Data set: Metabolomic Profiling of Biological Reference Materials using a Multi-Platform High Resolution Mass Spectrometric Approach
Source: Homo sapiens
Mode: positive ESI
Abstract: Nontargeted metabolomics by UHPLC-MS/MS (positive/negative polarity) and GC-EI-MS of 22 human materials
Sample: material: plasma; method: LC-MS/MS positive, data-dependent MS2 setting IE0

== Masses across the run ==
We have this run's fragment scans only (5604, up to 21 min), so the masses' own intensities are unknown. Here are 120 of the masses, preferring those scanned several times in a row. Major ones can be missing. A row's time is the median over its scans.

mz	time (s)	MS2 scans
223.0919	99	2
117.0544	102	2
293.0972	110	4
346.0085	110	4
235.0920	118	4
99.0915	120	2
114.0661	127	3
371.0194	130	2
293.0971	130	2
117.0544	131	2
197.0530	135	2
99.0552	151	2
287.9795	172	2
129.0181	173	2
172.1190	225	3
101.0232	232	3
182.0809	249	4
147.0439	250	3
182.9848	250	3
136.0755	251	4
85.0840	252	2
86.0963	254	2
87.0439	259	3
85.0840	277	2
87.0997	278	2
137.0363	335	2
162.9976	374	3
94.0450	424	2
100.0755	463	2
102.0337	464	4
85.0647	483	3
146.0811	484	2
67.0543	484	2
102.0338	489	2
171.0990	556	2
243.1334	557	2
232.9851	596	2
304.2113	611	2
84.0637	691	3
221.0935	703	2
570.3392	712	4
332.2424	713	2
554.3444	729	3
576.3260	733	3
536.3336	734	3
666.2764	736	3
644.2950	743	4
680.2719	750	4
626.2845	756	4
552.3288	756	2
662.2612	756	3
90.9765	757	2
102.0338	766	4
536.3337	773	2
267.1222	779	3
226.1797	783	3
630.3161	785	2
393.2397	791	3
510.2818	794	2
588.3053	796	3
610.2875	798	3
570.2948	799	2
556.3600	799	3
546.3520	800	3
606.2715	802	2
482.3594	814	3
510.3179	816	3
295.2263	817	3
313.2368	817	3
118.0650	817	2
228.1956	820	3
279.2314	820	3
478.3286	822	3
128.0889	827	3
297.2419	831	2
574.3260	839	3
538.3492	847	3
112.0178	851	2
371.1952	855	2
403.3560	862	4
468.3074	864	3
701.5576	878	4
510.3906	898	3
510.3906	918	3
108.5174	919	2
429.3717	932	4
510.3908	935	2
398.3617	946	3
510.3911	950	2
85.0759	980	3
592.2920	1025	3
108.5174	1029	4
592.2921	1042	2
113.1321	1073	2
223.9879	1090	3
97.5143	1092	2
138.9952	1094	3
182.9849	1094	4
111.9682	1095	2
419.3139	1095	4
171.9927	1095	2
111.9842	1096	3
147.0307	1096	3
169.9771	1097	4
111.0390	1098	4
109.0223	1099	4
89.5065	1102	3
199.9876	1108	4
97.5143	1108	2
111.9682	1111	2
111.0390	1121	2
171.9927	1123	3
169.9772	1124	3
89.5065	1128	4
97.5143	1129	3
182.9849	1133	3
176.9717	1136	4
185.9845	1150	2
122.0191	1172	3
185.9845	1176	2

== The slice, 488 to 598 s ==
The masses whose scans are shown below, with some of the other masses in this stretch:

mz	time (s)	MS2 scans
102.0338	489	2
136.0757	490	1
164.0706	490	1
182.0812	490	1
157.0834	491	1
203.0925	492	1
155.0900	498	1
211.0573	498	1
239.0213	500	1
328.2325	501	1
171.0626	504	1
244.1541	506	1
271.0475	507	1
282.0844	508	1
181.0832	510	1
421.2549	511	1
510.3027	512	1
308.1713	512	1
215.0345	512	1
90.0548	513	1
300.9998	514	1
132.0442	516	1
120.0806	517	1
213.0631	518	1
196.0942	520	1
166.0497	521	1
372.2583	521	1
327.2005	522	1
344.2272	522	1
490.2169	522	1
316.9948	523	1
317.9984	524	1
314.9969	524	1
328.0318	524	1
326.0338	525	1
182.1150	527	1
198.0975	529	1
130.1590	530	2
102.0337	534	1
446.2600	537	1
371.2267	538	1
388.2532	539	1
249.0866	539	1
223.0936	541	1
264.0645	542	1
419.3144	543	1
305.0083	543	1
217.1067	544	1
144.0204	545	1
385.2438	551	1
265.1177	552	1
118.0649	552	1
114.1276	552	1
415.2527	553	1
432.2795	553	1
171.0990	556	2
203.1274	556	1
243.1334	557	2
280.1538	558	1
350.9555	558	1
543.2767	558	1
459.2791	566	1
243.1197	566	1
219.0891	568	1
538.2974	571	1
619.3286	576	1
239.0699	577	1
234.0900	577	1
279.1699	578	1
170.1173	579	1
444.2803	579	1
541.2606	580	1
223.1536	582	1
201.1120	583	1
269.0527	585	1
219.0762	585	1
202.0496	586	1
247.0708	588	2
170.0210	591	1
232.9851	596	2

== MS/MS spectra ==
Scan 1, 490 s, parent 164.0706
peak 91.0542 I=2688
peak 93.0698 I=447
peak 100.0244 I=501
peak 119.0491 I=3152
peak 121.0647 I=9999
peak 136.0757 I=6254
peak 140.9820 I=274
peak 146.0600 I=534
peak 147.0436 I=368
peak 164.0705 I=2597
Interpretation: Composition C9H10NO2+; not identified further. Estimated probability 1.00.
Assigned peaks:
  m/z 91.0542 C7H7+
  m/z 93.0698 C7H9+
  m/z 119.0491 C8H7O+
  m/z 121.0647 C8H9O+
  m/z 136.0757 C8H10NO+
  m/z 146.0600 C9H8NO+
  m/z 164.0705 C9H10NO2+ precursor
Chance of each structure:
  Tyrosine, NC(Cc1ccc(O)cc1)C(=O)O as [M+H-H2O]+ (0.16)
  O=CNC=Cc1ccc(O)cc1 as [M+H]+ (0.04)
  something else (0.80)

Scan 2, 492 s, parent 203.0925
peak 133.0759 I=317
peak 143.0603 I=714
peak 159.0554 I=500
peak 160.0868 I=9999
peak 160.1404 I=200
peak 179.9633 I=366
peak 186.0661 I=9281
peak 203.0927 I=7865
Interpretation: Composition C10H11N4O+; not identified further. Estimated probability 1.00.
Assigned peaks:
  m/z 143.0603 C9H7N2+
  m/z 159.0554 C9H7N2O+
  m/z 160.0868 C9H10N3+
  m/z 186.0661 C10H8N3O+
  m/z 203.0927 C10H11N4O+ precursor

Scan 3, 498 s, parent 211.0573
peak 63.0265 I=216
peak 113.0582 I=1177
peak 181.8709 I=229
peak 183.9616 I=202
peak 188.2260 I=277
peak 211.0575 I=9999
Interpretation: Composition C8H12NaO5+; not identified further. Another ion of the same compound would help confirm this. Estimated probability 0.96.
Assigned peaks:
  m/z 113.0582 C4H10NaO2+
  m/z 211.0575 C8H12NaO5+ precursor

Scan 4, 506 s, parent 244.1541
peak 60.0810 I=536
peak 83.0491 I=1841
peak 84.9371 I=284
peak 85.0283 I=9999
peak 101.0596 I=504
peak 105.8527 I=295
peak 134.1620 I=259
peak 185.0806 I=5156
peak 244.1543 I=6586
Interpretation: [M]+ of CAR 5:1, C12H22NO4; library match, given at the level the spectrum supports.
Assigned peaks:
  m/z 60.0810 C3H10N+
  m/z 83.0491 C5H7O+
  m/z 85.0283 C4H5O2+
  m/z 101.0596 C5H9O2+
  m/z 185.0806 C9H13O4+
  m/z 244.1543 C12H22NO4+ precursor

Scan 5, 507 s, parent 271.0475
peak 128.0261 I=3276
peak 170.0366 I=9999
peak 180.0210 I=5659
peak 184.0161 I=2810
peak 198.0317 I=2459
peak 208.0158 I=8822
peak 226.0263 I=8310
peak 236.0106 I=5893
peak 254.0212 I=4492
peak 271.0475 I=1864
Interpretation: C11H12ClN2O4+; most likely C11H11ClN2O4 as [M+H]+. No structure assigned. Estimated probability 0.99. Class: Organooxygen compounds.
Assigned peaks:
  m/z 128.0261 C6H7ClN+
  m/z 170.0366 C8H9ClNO+
  m/z 180.0210 C9H7ClNO+
  m/z 184.0161 C8H7ClNO2+
  m/z 198.0317 C9H9ClNO2+
  m/z 208.0158 C10H7ClNO2+
  m/z 226.0263 C10H9ClNO3+
  m/z 236.0106 C11H7ClNO3+
  m/z 254.0212 C11H9ClNO4+
  m/z 271.0475 C11H12ClN2O4+ precursor
Chance of each structure for C11H11ClN2O4 [M+H]+:
  NC(CC(=O)c1ccc(Cl)cc1NC=O)C(=O)O (in silico) (0.19)
  something else (0.81)

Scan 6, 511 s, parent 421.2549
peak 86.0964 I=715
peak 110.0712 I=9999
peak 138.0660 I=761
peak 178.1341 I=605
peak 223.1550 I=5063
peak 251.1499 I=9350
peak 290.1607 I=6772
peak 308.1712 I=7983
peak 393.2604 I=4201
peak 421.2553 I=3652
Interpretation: Losses from the precursor: CO to 393.2604. Formula candidates: C20H33N6O4+, score 0.88. Top candidate: [M+H]+ of C20H32N6O4. Under C20H33N6O4+: fragment formulas: 393.2604 C19H33N6O3+, 308.1712 C14H22N5O3+, 290.1607 C14H20N5O2+, 251.1499 C12H19N4O2+, 223.1550 C11H19N4O+, 178.1341 C10H16N3+, 138.0660 C6H8N3O+, 110.0712 C5H8N3+, 86.0964 C5H12N+.

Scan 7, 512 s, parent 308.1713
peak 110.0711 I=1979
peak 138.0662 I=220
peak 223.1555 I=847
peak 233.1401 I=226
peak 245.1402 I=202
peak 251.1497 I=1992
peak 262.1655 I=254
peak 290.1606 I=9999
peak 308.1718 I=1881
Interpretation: Composition C14H22N5O3+; not identified further. Estimated probability 0.99.
Assigned peaks:
  m/z 110.0711 C5H8N3+
  m/z 223.1555 C11H19N4O+
  m/z 251.1497 C12H19N4O2+
  m/z 290.1606 C14H20N5O2+
  m/z 308.1718 C14H22N5O3+ precursor

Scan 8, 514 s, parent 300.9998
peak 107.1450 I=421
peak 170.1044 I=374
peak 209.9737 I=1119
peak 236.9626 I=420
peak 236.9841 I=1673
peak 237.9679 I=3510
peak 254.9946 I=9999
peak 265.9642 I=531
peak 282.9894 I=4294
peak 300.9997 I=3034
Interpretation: Losses from the precursor: H2O to 282.9894, CH2O2 to 254.9946, CH2O2 + H2O to 236.9841.

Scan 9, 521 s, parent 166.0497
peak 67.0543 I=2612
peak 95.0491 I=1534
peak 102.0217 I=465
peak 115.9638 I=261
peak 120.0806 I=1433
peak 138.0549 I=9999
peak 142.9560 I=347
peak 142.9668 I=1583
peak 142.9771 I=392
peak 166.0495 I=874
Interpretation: Composition C8H8NO3+; not identified further. Estimated probability 0.99.
Assigned peaks:
  m/z 67.0543 C5H7+
  m/z 95.0491 C6H7O+
  m/z 138.0549 C7H8NO2+
  m/z 166.0495 C8H8NO3+ precursor

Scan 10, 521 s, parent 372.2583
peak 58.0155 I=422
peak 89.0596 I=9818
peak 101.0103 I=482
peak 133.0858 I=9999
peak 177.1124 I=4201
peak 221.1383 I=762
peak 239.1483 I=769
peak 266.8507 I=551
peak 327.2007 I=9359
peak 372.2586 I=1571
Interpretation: C16H38NO8+; most likely C16H34O8 as [M+NH4]+. No structure assigned. Estimated probability 0.94. Class: Organooxygen compounds.
Assigned peaks:
  m/z 89.0596 C4H9O2+
  m/z 133.0858 C6H13O3+
  m/z 177.1124 C8H17O4+
  m/z 239.1483 C10H23O6+
  m/z 327.2007 C14H31O8+
  m/z 372.2586 C16H38NO8+ precursor
Chance of each structure for C16H34O8 [M+NH4]+:
  CCOCCOCCOCCOCCOCCOCCOCCO (0.20)
  something else (0.80)

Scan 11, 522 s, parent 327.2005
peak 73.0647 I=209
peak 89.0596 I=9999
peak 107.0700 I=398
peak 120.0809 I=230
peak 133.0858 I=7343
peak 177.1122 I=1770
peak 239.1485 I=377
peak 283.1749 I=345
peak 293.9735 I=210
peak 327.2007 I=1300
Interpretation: Best structure, with high confidence: heptaethylene glycol, OCCOCCOCCOCCOCCOCCOCCO (C14H30O8, [M+H]+). Estimated probability 0.97.
Assigned peaks:
  m/z 89.0596 C4H9O2+ from *CCOCCO
  m/z 133.0858 C6H13O3+ from *CCOCCOCCO
  m/z 177.1122 C8H17O4+ from *CCOCCOCCOCCO
  m/z 327.2007 C14H31O8+ precursor
Chance of each structure for C14H30O8 [M+H]+:
  heptaethylene glycol, OCCOCCOCCOCCOCCOCCOCCO (0.97)
  something else (0.03)

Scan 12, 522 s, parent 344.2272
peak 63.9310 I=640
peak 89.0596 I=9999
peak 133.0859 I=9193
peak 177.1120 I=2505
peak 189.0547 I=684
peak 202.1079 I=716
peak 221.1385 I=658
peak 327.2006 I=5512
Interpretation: Elutes with scan 11, and together they fit one molecule, C14H30O8, as [M+H]+ there and [M+NH4]+ here. Best structure, with high confidence: heptaethylene glycol, OCCOCCOCCOCCOCCOCCOCCO (C14H30O8, [M+NH4]+). Estimated probability 0.95.
Assigned peaks:
  m/z 89.0596 C4H9O2+ from *CCOCCO
  m/z 133.0859 C6H13O3+ from *CCOCCOCCO
  m/z 177.1120 C8H17O4+ from *CCOCCOCCOCCO
  m/z 327.2006 C14H31O8+
Chance of each structure for C14H30O8 [M+NH4]+:
  heptaethylene glycol, OCCOCCOCCOCCOCCOCCOCCO (0.95)
  something else (0.05)

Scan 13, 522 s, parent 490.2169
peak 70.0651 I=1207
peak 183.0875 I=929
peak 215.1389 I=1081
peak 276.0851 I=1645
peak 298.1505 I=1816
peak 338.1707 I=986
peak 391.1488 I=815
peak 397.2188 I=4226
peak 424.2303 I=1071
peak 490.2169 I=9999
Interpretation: Small ions: 70.0651 C4H8N+.

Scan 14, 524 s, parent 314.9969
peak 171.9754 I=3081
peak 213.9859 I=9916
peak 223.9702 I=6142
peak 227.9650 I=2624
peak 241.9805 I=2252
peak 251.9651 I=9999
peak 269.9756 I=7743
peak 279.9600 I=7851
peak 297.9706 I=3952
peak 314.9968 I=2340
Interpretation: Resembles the [M+H]+ spectrum of Formylkynurenine (NC(CC(=O)c1ccccc1NC=O)C(=O)O, m/z 237.0870); the precursor differs by +Br -H. Formula C11H11BrN2O4, [M+H]+. Reads as a brominated form.
Assigned peaks:
  m/z 171.9754 C6H7BrN+
  m/z 213.9859 C8H9BrNO+
  m/z 223.9702 C9H7BrNO+
  m/z 227.9650 C8H7BrNO2+
  m/z 241.9805 C9H9BrNO2+
  m/z 251.9651 C10H7BrNO2+
  m/z 269.9756 C10H9BrNO3+
  m/z 279.9600 C11H7BrNO3+
  m/z 297.9706 C11H9BrNO4+
  m/z 314.9968 C11H12BrN2O4+ precursor

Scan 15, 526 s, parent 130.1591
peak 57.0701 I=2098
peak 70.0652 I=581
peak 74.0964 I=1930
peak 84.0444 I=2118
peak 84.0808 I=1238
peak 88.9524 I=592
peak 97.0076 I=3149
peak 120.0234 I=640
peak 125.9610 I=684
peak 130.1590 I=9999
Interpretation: Ion formula probably C8H20N+.

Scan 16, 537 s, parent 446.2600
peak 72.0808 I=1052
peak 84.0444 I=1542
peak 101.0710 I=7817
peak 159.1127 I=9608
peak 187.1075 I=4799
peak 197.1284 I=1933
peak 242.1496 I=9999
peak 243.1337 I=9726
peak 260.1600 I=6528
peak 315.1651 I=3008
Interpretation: C19H36N5O7+; most likely C19H35N5O7 as [M+H]+. No structure assigned. Estimated probability 0.97.
Assigned peaks:
  m/z 72.0808 C4H10N+
  m/z 84.0444 C4H6NO+
  m/z 101.0710 C4H9N2O+
  m/z 159.1127 C7H15N2O2+
  m/z 187.1075 C8H15N2O3+
  m/z 197.1284 C10H17N2O2+
  m/z 242.1496 C11H20N3O3+
  m/z 243.1337 C11H19N2O4+
  m/z 260.1600 C11H22N3O4+
  m/z 315.1651 C13H23N4O5+
Chance of each structure for C19H35N5O7 [M+H]+:
  CC(C)CC(NC(=O)C(CCC(N)=O)NC(=O)C(NC(=O)C(N)CO)C(C)C)C(=O)O (in silico) (0.11)
  something else (0.89)

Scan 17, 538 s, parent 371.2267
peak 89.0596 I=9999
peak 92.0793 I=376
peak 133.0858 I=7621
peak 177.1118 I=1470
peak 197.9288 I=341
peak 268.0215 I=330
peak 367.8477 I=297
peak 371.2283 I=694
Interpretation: Best structure, with high confidence: Octaethylene glycol, OCCOCCOCCOCCOCCOCCOCCOCCO (C16H34O9, [M+H]+). Estimated probability 0.92.
Assigned peaks:
  m/z 89.0596 C4H9O2+ from *CCOCCO
  m/z 133.0858 C6H13O3+ from *CCOCCOCCO
  m/z 177.1118 C8H17O4+ from *CCOCCOCCOCCO
  m/z 371.2283 C16H35O9+ precursor
Chance of each structure for C16H34O9 [M+H]+:
  Octaethylene glycol, OCCOCCOCCOCCOCCOCCOCCOCCO (0.92)
  something else (0.08)

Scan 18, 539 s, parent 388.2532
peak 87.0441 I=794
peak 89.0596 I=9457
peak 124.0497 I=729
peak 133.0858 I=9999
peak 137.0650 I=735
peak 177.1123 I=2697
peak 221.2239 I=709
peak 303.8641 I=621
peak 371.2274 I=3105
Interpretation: Elutes with scan 17, and together they fit one molecule, C16H34O9, as [M+H]+ there and [M+NH4]+ here. [M+NH4]+ of C16H34O9, probably Octaethylene glycol, OCCOCCOCCOCCOCCOCCOCCOCCO. Estimated probability 0.90.
Assigned peaks:
  m/z 87.0441 C4H7O2+
  m/z 89.0596 C4H9O2+ from *CCOCCO
  m/z 133.0858 C6H13O3+ from *CCOCCOCCO
  m/z 177.1123 C8H17O4+ from *CCOCCOCCOCCO
  m/z 371.2274 C16H35O9+
Chance of each structure for C16H34O9 [M+NH4]+:
  Octaethylene glycol, OCCOCCOCCOCCOCCOCCOCCOCCO (0.90)
  something else (0.10)

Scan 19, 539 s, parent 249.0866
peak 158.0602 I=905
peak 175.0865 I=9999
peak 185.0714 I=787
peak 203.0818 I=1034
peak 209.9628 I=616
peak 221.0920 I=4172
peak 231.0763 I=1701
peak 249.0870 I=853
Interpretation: C12H13N2O4+; most likely C12H12N2O4 as [M+H]+. No structure assigned. Estimated probability 0.96.
Assigned peaks:
  m/z 158.0602 C10H8NO+
  m/z 175.0865 C10H11N2O+
  m/z 185.0714 C11H9N2O+
  m/z 203.0818 C11H11N2O2+
  m/z 221.0920 C11H13N2O3+
  m/z 231.0763 C12H11N2O3+
  m/z 249.0870 C12H13N2O4+ precursor
Chance of each structure for C12H12N2O4 [M+H]+:
  2-formamido-3-(5-hydroxy-1H-indol-3-yl)propanoic acid, O=CNC(Cc1c[nH]c2ccc(O)cc12)C(=O)O (0.45)
  O=CNC(CC1C(=O)Nc2ccccc21)C(=O)O (in silico) (0.03)
  something else (0.52)

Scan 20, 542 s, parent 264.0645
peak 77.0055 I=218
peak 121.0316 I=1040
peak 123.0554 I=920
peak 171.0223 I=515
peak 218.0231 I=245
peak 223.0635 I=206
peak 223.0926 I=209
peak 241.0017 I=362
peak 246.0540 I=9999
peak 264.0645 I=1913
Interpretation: [M+H]+ of C8H13N3O5S; best candidate, uncertain: [1-(2-ethylsulfonylethyl)-5-nitroimidazol-2-yl]methanol, CCS(=O)(=O)CCn1c([N+](=O)[O-])cnc1CO. Estimated probability 0.51.
Assigned peaks:
  m/z 121.0316 C4H9O2S+
  m/z 123.0554 C6H7N2O+
  m/z 171.0223 C6H7N2O2S+
  m/z 246.0540 C8H12N3O4S+
  m/z 264.0645 C8H14N3O5S+ precursor
Chance of each structure for C8H13N3O5S [M+H]+:
  [1-(2-ethylsulfonylethyl)-5-nitroimidazol-2-yl]methanol, CCS(=O)(=O)CCn1c([N+](=O)[O-])cnc1CO (0.51)
  CCS(=O)(=O)CCn1cc([N+](=O)[O-])nc1CO (in silico) (0.04)
  something else (0.45)

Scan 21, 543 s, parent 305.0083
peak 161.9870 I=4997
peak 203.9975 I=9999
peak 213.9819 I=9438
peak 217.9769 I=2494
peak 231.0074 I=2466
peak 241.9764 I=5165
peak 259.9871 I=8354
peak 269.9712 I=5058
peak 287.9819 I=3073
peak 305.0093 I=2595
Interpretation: C11H11Cl2N2O4+; most likely C11H10Cl2N2O4 as [M+H]+. No structure assigned. Estimated probability 0.98.
Assigned peaks:
  m/z 161.9870 C6H6Cl2N+
  m/z 203.9975 C8H8Cl2NO+
  m/z 213.9819 C9H6Cl2NO+
  m/z 217.9769 C8H6Cl2NO2+
  m/z 241.9764 C10H6Cl2NO2+
  m/z 259.9871 C10H8Cl2NO3+
  m/z 269.9712 C11H6Cl2NO3+
  m/z 287.9819 C11H8Cl2NO4+
  m/z 305.0093 C11H11Cl2N2O4+ precursor

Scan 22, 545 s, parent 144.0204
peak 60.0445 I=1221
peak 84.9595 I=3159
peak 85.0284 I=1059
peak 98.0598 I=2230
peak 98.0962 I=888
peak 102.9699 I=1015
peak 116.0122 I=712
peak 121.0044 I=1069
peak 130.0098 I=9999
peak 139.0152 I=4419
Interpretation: Probably not a sample metabolite as such: magnesium adduct ion, MgC3H8N2OS+. Estimated probability 0.55.

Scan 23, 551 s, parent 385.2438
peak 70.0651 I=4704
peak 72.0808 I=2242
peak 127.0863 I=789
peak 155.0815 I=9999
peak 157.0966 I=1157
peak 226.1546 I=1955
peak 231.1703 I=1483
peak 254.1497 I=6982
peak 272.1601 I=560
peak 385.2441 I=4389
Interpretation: C18H33N4O5+; most likely C18H32N4O5 as [M+H]+. No structure assigned. Estimated probability 0.98.
Assigned peaks:
  m/z 70.0651 C4H8N+
  m/z 72.0808 C4H10N+
  m/z 127.0863 C6H11N2O+
  m/z 155.0815 C7H11N2O2+
  m/z 157.0966 C7H13N2O2+
  m/z 226.1546 C11H20N3O2+
  m/z 231.1703 C11H23N2O3+
  m/z 254.1497 C12H20N3O3+
  m/z 272.1601 C12H22N3O4+
  m/z 385.2441 C18H33N4O5+ precursor
Chance of each structure for C18H32N4O5 [M+H]+:
  CC(C)CC(NC(=O)C(NC(=O)CNC(=O)C1CCCN1)C(C)C)C(=O)O (in silico) (0.10)
  CCC(C)C(NC(=O)C(NC(=O)CNC(=O)C1CCCN1)C(C)C)C(=O)O (in silico) (0.07)
  something else (0.83)

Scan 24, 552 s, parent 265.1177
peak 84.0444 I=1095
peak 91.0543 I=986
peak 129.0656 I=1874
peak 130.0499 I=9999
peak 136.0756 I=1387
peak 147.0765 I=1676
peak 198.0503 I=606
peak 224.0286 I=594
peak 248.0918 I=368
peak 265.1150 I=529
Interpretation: Phenylacetylglutamine, C13H16N2O4, [M+H]+, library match (level 2). SMILES NC(=O)CCC(NC(=O)Cc1ccccc1)C(=O)O.
Assigned peaks:
  m/z 84.0444 C4H6NO+
  m/z 91.0543 C7H7+ benzyl/tropylium
  m/z 129.0656 C5H9N2O2+
  m/z 130.0499 C5H8NO3+ from *C(CCC(N)=O)C(=O)O
  m/z 136.0756 C8H10NO+ from *NC(=O)Cc1ccccc1
  m/z 147.0765 C5H11N2O3+ from *NC(CCC(N)=O)C(=O)O
  m/z 248.0918 C13H14NO4+
  m/z 265.1150 C13H17N2O4+ precursor

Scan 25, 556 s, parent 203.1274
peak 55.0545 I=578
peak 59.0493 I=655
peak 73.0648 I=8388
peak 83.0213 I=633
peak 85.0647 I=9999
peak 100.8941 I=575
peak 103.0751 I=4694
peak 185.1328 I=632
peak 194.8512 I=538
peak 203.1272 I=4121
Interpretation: Composition C10H19O4+; not identified further. Estimated probability 1.00.
Assigned peaks:
  m/z 55.0545 C4H7+
  m/z 59.0493 C3H7O+
  m/z 73.0648 C4H9O+
  m/z 85.0647 C5H9O+
  m/z 103.0751 C5H11O2+
  m/z 203.1272 C10H19O4+ precursor
Chance of each structure for C10H18O4 [M+H]+:
  1,4-Butanediol diglycidyl ether, C(CCOCC1CO1)COCC1CO1 (0.18)
  something else (0.82)

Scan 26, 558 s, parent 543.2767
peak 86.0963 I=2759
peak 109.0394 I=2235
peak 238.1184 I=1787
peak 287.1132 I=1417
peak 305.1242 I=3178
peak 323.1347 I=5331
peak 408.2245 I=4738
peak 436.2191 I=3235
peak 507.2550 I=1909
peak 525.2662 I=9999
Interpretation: Losses from the precursor: H2O to 525.2662, 2 H2O to 507.2550. Small ions: 109.0394 C5H5N2O+, 86.0963 C5H12N+. Formula candidates: C23H39N6O9+, score 0.37; C29H37F2N4O4+, score 0.11.

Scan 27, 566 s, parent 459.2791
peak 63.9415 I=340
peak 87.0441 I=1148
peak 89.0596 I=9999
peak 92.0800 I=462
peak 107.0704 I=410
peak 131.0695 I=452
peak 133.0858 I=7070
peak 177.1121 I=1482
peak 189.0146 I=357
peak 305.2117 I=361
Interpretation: Best structure, with high confidence: decaethylene glycol, OCCOCCOCCOCCOCCOCCOCCOCCOCCOCCO (C20H42O11, [M+H]+). Estimated probability 0.91.
Assigned peaks:
  m/z 87.0441 C4H7O2+
  m/z 89.0596 C4H9O2+ from *CCOCCO
  m/z 107.0704 C4H11O3+ from *OCCOCCO
  m/z 131.0695 C6H11O3+
  m/z 133.0858 C6H13O3+ from *CCOCCOCCO
  m/z 177.1121 C8H17O4+ from *CCOCCOCCOCCO
Chance of each structure for C20H42O11 [M+H]+:
  decaethylene glycol, OCCOCCOCCOCCOCCOCCOCCOCCOCCOCCO (0.91)
  something else (0.09)

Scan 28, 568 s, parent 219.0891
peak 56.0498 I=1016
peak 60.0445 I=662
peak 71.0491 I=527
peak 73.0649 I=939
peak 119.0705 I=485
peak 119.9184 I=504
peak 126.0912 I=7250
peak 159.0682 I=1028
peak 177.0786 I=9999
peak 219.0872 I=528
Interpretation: C9H16ClN2O2+; most likely C9H15ClN2O2 as [M+H]+. No structure assigned. Estimated probability 0.95.
Assigned peaks:
  m/z 56.0498 C3H6N+
  m/z 60.0445 C2H6NO+
  m/z 71.0491 C4H7O+
  m/z 73.0649 C4H9O+
  m/z 126.0912 C7H12NO+
  m/z 159.0682 C7H12ClN2+
  m/z 177.0786 C7H14ClN2O+
  m/z 219.0872 C9H16ClN2O2+ precursor

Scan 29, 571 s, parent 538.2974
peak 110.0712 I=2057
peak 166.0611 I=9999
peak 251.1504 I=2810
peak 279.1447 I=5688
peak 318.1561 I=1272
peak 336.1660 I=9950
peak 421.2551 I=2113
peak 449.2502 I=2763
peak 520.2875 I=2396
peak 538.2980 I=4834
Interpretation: C24H40N7O7+; most likely C24H39N7O7 as [M+H]+. No structure assigned. Estimated probability 0.90. Class: Polypeptides.
Assigned peaks:
  m/z 110.0712 C5H8N3+
  m/z 166.0611 C7H8N3O2+
  m/z 251.1504 C12H19N4O2+
  m/z 279.1447 C13H19N4O3+
  m/z 318.1561 C15H20N5O3+
  m/z 336.1660 C15H22N5O4+
  m/z 421.2551 C20H33N6O4+
  m/z 449.2502 C21H33N6O5+
  m/z 520.2875 C24H38N7O6+
  m/z 538.2980 C24H40N7O7+ precursor

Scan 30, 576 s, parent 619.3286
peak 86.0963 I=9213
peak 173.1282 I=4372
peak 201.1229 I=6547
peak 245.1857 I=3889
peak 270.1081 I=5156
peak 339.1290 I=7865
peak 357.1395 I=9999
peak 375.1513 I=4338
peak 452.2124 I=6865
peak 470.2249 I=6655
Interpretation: C26H47N6O11+; most likely C26H46N6O11 as [M+H]+. No structure assigned. Estimated probability 0.94.
Assigned peaks:
  m/z 86.0963 C5H12N+
  m/z 173.1282 C8H17N2O2+
  m/z 201.1229 C9H17N2O3+
  m/z 245.1857 C12H25N2O3+
  m/z 270.1081 C11H16N3O5+
  m/z 375.1513 C14H23N4O8+
  m/z 452.2124 C19H34NO11+
  m/z 470.2249 C20H32N5O8+

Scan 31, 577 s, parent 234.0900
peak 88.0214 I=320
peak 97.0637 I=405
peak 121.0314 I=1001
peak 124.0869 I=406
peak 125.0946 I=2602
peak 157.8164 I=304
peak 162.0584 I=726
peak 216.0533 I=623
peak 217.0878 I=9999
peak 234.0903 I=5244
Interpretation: Formula candidates: C8H16N3O3S+, score 0.65. Top candidate: [M+H]+ of C8H15N3O3S. Under C8H16N3O3S+: fragments: 162.0584 C6H12NO2S+, 124.0869 C6H10N3+, 121.0314 C4H9O2S+.

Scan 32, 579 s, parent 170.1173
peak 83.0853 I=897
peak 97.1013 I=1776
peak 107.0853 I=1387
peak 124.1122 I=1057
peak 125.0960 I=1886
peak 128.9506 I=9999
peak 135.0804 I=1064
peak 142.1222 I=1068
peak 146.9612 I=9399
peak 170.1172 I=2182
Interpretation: Composition C9H16NO2+; not identified further.

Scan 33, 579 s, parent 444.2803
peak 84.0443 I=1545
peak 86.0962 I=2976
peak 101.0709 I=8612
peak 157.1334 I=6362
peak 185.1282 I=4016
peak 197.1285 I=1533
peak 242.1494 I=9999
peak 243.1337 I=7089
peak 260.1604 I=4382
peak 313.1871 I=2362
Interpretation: C20H38N5O6+; most likely C20H37N5O6 as [M+H]+. No structure assigned. Estimated probability 0.99.
Assigned peaks:
  m/z 84.0443 C4H6NO+
  m/z 86.0962 C5H12N+
  m/z 101.0709 C4H9N2O+
  m/z 157.1334 C8H17N2O+
  m/z 185.1282 C9H17N2O2+
  m/z 197.1285 C10H17N2O2+
  m/z 242.1494 C11H20N3O3+
  m/z 243.1337 C11H19N2O4+
  m/z 260.1604 C11H22N3O4+
  m/z 313.1871 C14H25N4O4+

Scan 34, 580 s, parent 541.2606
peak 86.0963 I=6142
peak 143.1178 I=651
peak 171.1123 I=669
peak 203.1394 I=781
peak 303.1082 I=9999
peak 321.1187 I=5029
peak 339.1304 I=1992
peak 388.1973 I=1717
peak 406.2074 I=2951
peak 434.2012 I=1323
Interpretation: Small ions: 171.1123 C8H15N2O2+, 143.1178 C7H15N2O+, 86.0963 C5H12N+. Formula candidates: C23H37N6O9+, score 0.09.

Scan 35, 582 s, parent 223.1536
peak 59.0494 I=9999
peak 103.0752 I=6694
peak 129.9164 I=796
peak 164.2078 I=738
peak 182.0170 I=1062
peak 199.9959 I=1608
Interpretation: [M+H]+ of C10H22O5, probably Tetraglyme, COCCOCCOCCOCCOC. Estimated probability 0.84. Class: Organooxygen compounds.
Assigned peaks:
  m/z 59.0494 C3H7O+
  m/z 103.0752 C5H11O2+ from *CCOCCOC
Chance of each structure for C10H22O5 [M+H]+:
  Tetraglyme, COCCOCCOCCOCCOC (0.84)
  something else (0.16)

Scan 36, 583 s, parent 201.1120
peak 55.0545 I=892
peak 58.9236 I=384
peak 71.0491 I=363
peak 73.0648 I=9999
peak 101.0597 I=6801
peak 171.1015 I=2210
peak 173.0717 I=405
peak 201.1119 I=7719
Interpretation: Composition C10H17O4+; not identified further. Estimated probability 1.00.
Assigned peaks:
  m/z 55.0545 C4H7+
  m/z 73.0648 C4H9O+
  m/z 101.0597 C5H9O2+
  m/z 171.1015 C9H15O3+
  m/z 201.1119 C10H17O4+ precursor

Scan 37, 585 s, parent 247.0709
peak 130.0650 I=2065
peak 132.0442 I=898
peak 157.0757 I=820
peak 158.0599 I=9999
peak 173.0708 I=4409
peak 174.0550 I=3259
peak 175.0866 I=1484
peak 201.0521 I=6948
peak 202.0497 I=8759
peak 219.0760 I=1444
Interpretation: C12H11N2O4+; most likely C12H10N2O4 as [M+H]+. No structure assigned. Estimated probability 0.83.
Assigned peaks:
  m/z 130.0650 C9H8N+
  m/z 132.0442 C8H6NO+
  m/z 157.0757 C10H9N2+
  m/z 158.0599 C10H8NO+
  m/z 173.0708 C10H9N2O+
  m/z 174.0550 C10H8NO2+
  m/z 175.0866 C10H11N2O+
  m/z 202.0497 C11H8NO3+
  m/z 219.0760 C11H11N2O3+
Chance of each structure for C12H10N2O4 [M+H]+:
  O=C1NC2(C(=O)O)CCC(=O)N2c2ccccc21 (0.15)
  something else (0.85)

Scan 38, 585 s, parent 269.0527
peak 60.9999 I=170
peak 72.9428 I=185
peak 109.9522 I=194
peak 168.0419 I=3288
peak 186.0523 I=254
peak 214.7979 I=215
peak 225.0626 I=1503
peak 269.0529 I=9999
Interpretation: Comes out with scan 37, and the two masses fit one molecule, C12H10N2O4, as [M+H]+ there and [M+Na]+ here. The ion is then C12H10N2NaO4+.
Assigned peaks:
  m/z 168.0419 C9H7NNaO+
  m/z 186.0523 C9H9NNaO2+
  m/z 225.0626 C11H10N2NaO2+
  m/z 269.0529 C12H10N2NaO4+ precursor

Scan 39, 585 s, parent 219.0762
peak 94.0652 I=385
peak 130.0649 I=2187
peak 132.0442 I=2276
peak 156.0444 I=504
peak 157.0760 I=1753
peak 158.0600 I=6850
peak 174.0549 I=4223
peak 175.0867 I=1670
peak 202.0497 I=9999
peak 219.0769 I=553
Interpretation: C11H11N2O3+; most likely C11H10N2O3 as [M+H]+. No structure assigned. Estimated probability 0.91.
Assigned peaks:
  m/z 130.0649 C9H8N+
  m/z 132.0442 C8H6NO+
  m/z 156.0444 C10H6NO+
  m/z 157.0760 C10H9N2+
  m/z 158.0600 C10H8NO+
  m/z 174.0549 C10H8NO2+
  m/z 175.0867 C10H11N2O+
  m/z 202.0497 C11H8NO3+
  m/z 219.0769 C11H11N2O3+ precursor
Chance of each structure for C11H10N2O3 [M+H]+:
  2-amino-3-(2-oxoindol-3-yl)propanoic acid, NC(CC1=c2ccccc2=NC1=O)C(=O)O (0.15)
  2-amino-2-(4-oxo-1H-quinolin-3-yl)acetic acid, NC(C(=O)O)c1c[nH]c2ccccc2c1=O (0.05)
  2-amino-3-(1H-indol-3-yl)-3-oxopropanoic acid, NC(C(=O)O)C(=O)c1c[nH]c2ccccc12 (0.04)
  something else (0.76)

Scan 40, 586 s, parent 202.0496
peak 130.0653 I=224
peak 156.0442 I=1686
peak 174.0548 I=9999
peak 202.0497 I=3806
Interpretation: Comes out with scan 39, and the two masses fit one molecule, C11H10N2O3, as [M+H]+ there and [M+H-NH3]+ here. So this ion is probably C11H8NO3+.
Assigned peaks:
  m/z 156.0442 C10H6NO+
  m/z 174.0548 C10H8NO2+
  m/z 202.0497 C11H8NO3+ precursor

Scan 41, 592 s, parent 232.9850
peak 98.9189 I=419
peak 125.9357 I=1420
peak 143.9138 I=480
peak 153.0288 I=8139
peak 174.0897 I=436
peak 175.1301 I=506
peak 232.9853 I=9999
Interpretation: Losses from the precursor: SO3 to 153.0288. Small ions: 153.0288 C6H5N2O3+.

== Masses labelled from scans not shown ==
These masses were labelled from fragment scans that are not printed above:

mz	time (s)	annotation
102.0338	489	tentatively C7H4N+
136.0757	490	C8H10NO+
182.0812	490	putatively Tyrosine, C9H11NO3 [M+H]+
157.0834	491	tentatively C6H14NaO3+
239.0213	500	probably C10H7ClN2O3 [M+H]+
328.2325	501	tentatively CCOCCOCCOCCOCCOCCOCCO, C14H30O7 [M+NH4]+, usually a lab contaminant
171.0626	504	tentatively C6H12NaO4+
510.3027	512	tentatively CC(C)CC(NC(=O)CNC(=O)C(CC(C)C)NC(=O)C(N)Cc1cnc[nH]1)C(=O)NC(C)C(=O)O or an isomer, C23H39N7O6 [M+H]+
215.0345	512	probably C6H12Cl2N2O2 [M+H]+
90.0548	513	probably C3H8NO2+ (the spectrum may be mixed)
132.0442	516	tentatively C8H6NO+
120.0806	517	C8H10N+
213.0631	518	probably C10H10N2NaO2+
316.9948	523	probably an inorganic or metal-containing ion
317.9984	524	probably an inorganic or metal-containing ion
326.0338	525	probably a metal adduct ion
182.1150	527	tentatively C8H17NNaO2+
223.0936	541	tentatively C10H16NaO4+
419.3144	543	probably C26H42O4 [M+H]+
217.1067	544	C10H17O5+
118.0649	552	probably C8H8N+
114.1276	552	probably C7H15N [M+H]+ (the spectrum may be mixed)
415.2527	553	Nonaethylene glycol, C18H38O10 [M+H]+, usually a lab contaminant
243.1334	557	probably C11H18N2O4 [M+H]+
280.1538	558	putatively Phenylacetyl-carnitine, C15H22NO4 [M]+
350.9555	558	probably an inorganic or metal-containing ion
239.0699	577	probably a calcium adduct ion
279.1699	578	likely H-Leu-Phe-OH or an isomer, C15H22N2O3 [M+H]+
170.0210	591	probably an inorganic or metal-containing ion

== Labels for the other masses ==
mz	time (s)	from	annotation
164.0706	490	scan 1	C9H10NO2+
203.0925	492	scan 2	C10H11N4O+
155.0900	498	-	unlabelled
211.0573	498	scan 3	probably C8H12NaO5+
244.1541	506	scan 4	putatively CAR 5:1, C12H22NO4 [M]+
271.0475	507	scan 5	probably C11H11ClN2O4 [M+H]+
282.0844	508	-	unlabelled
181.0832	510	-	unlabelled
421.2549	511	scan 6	unlabelled
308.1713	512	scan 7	C14H22N5O3+
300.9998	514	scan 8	unlabelled
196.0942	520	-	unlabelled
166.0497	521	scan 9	C8H8NO3+
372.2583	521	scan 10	probably C16H34O8 [M+NH4]+
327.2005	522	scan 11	heptaethylene glycol, C14H30O8 [M+H]+, usually a lab contaminant
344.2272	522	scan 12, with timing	probably [M+NH4]+ of the molecule that gives 327.2005 (heptaethylene glycol), usually a lab contaminant
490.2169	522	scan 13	unlabelled
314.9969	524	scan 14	probably C11H11BrN2O4 [M+H]+
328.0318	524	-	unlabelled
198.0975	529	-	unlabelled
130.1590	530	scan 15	tentatively C8H20N+
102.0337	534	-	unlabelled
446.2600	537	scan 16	probably C19H35N5O7 [M+H]+
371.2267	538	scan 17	Octaethylene glycol, C16H34O9 [M+H]+, usually a lab contaminant
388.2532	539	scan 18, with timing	probably [M+NH4]+ of the molecule that gives 371.2267 (Octaethylene glycol), usually a lab contaminant
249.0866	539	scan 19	probably C12H12N2O4 [M+H]+
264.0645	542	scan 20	tentatively [1-(2-ethylsulfonylethyl)-5-nitroimidazol-2-yl]methanol, C8H13N3O5S [M+H]+
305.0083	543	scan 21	probably C11H10Cl2N2O4 [M+H]+
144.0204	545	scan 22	probably a magnesium adduct ion
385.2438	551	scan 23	probably C18H32N4O5 [M+H]+
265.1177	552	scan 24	putatively Phenylacetylglutamine, C13H16N2O4 [M+H]+
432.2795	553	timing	probably [M+NH4]+ of the molecule that gives 415.2527 (Nonaethylene glycol), usually a lab contaminant
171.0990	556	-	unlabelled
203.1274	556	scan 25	C10H19O4+
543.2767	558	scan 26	unlabelled
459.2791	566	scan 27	decaethylene glycol, C20H42O11 [M+H]+, usually a lab contaminant
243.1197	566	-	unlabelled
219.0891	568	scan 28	probably C9H15ClN2O2 [M+H]+
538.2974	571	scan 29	probably C24H39N7O7 [M+H]+
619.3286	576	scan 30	probably C26H46N6O11 [M+H]+
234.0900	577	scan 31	unlabelled
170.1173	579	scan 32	probably C9H16NO2+
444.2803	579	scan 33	probably C20H37N5O6 [M+H]+
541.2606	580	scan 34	unlabelled
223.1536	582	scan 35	likely Tetraglyme, C10H22O5 [M+H]+, usually a lab contaminant
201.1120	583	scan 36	C10H17O4+
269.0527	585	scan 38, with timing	probably [M+Na]+ of the molecule that gives 247.0708 (C12H10N2O4)
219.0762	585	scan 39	probably C11H10N2O3 [M+H]+
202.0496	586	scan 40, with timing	probably [M+H-NH3]+ of the molecule that gives 219.0762 (C11H10N2O3)
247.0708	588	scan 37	probably C12H10N2O4 [M+H]+
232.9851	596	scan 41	unlabelled

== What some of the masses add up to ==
- At 522 s, 2 masses probably come from one molecule, heptaethylene glycol (C14H30O8), usually a lab contaminant: 327.2005 [M+H]+ and 344.2272 [M+NH4]+.
- At 538 s, 2 masses probably come from one molecule, Octaethylene glycol (C16H34O9), usually a lab contaminant: 371.2267 [M+H]+ and 388.2532 [M+NH4]+.
- At 553 s, 2 masses probably come from one molecule, Nonaethylene glycol (C18H38O10), usually a lab contaminant: 415.2527 [M+H]+ and 432.2795 [M+NH4]+.
- At 585 s, 2 masses probably come from one molecule, C11H10N2O3: 219.0762 [M+H]+ and 202.0496 [M+H-NH3]+.
- At 588 s, 2 masses probably come from one molecule, C12H10N2O4: 247.0708 [M+H]+ and 269.0527 [M+Na]+.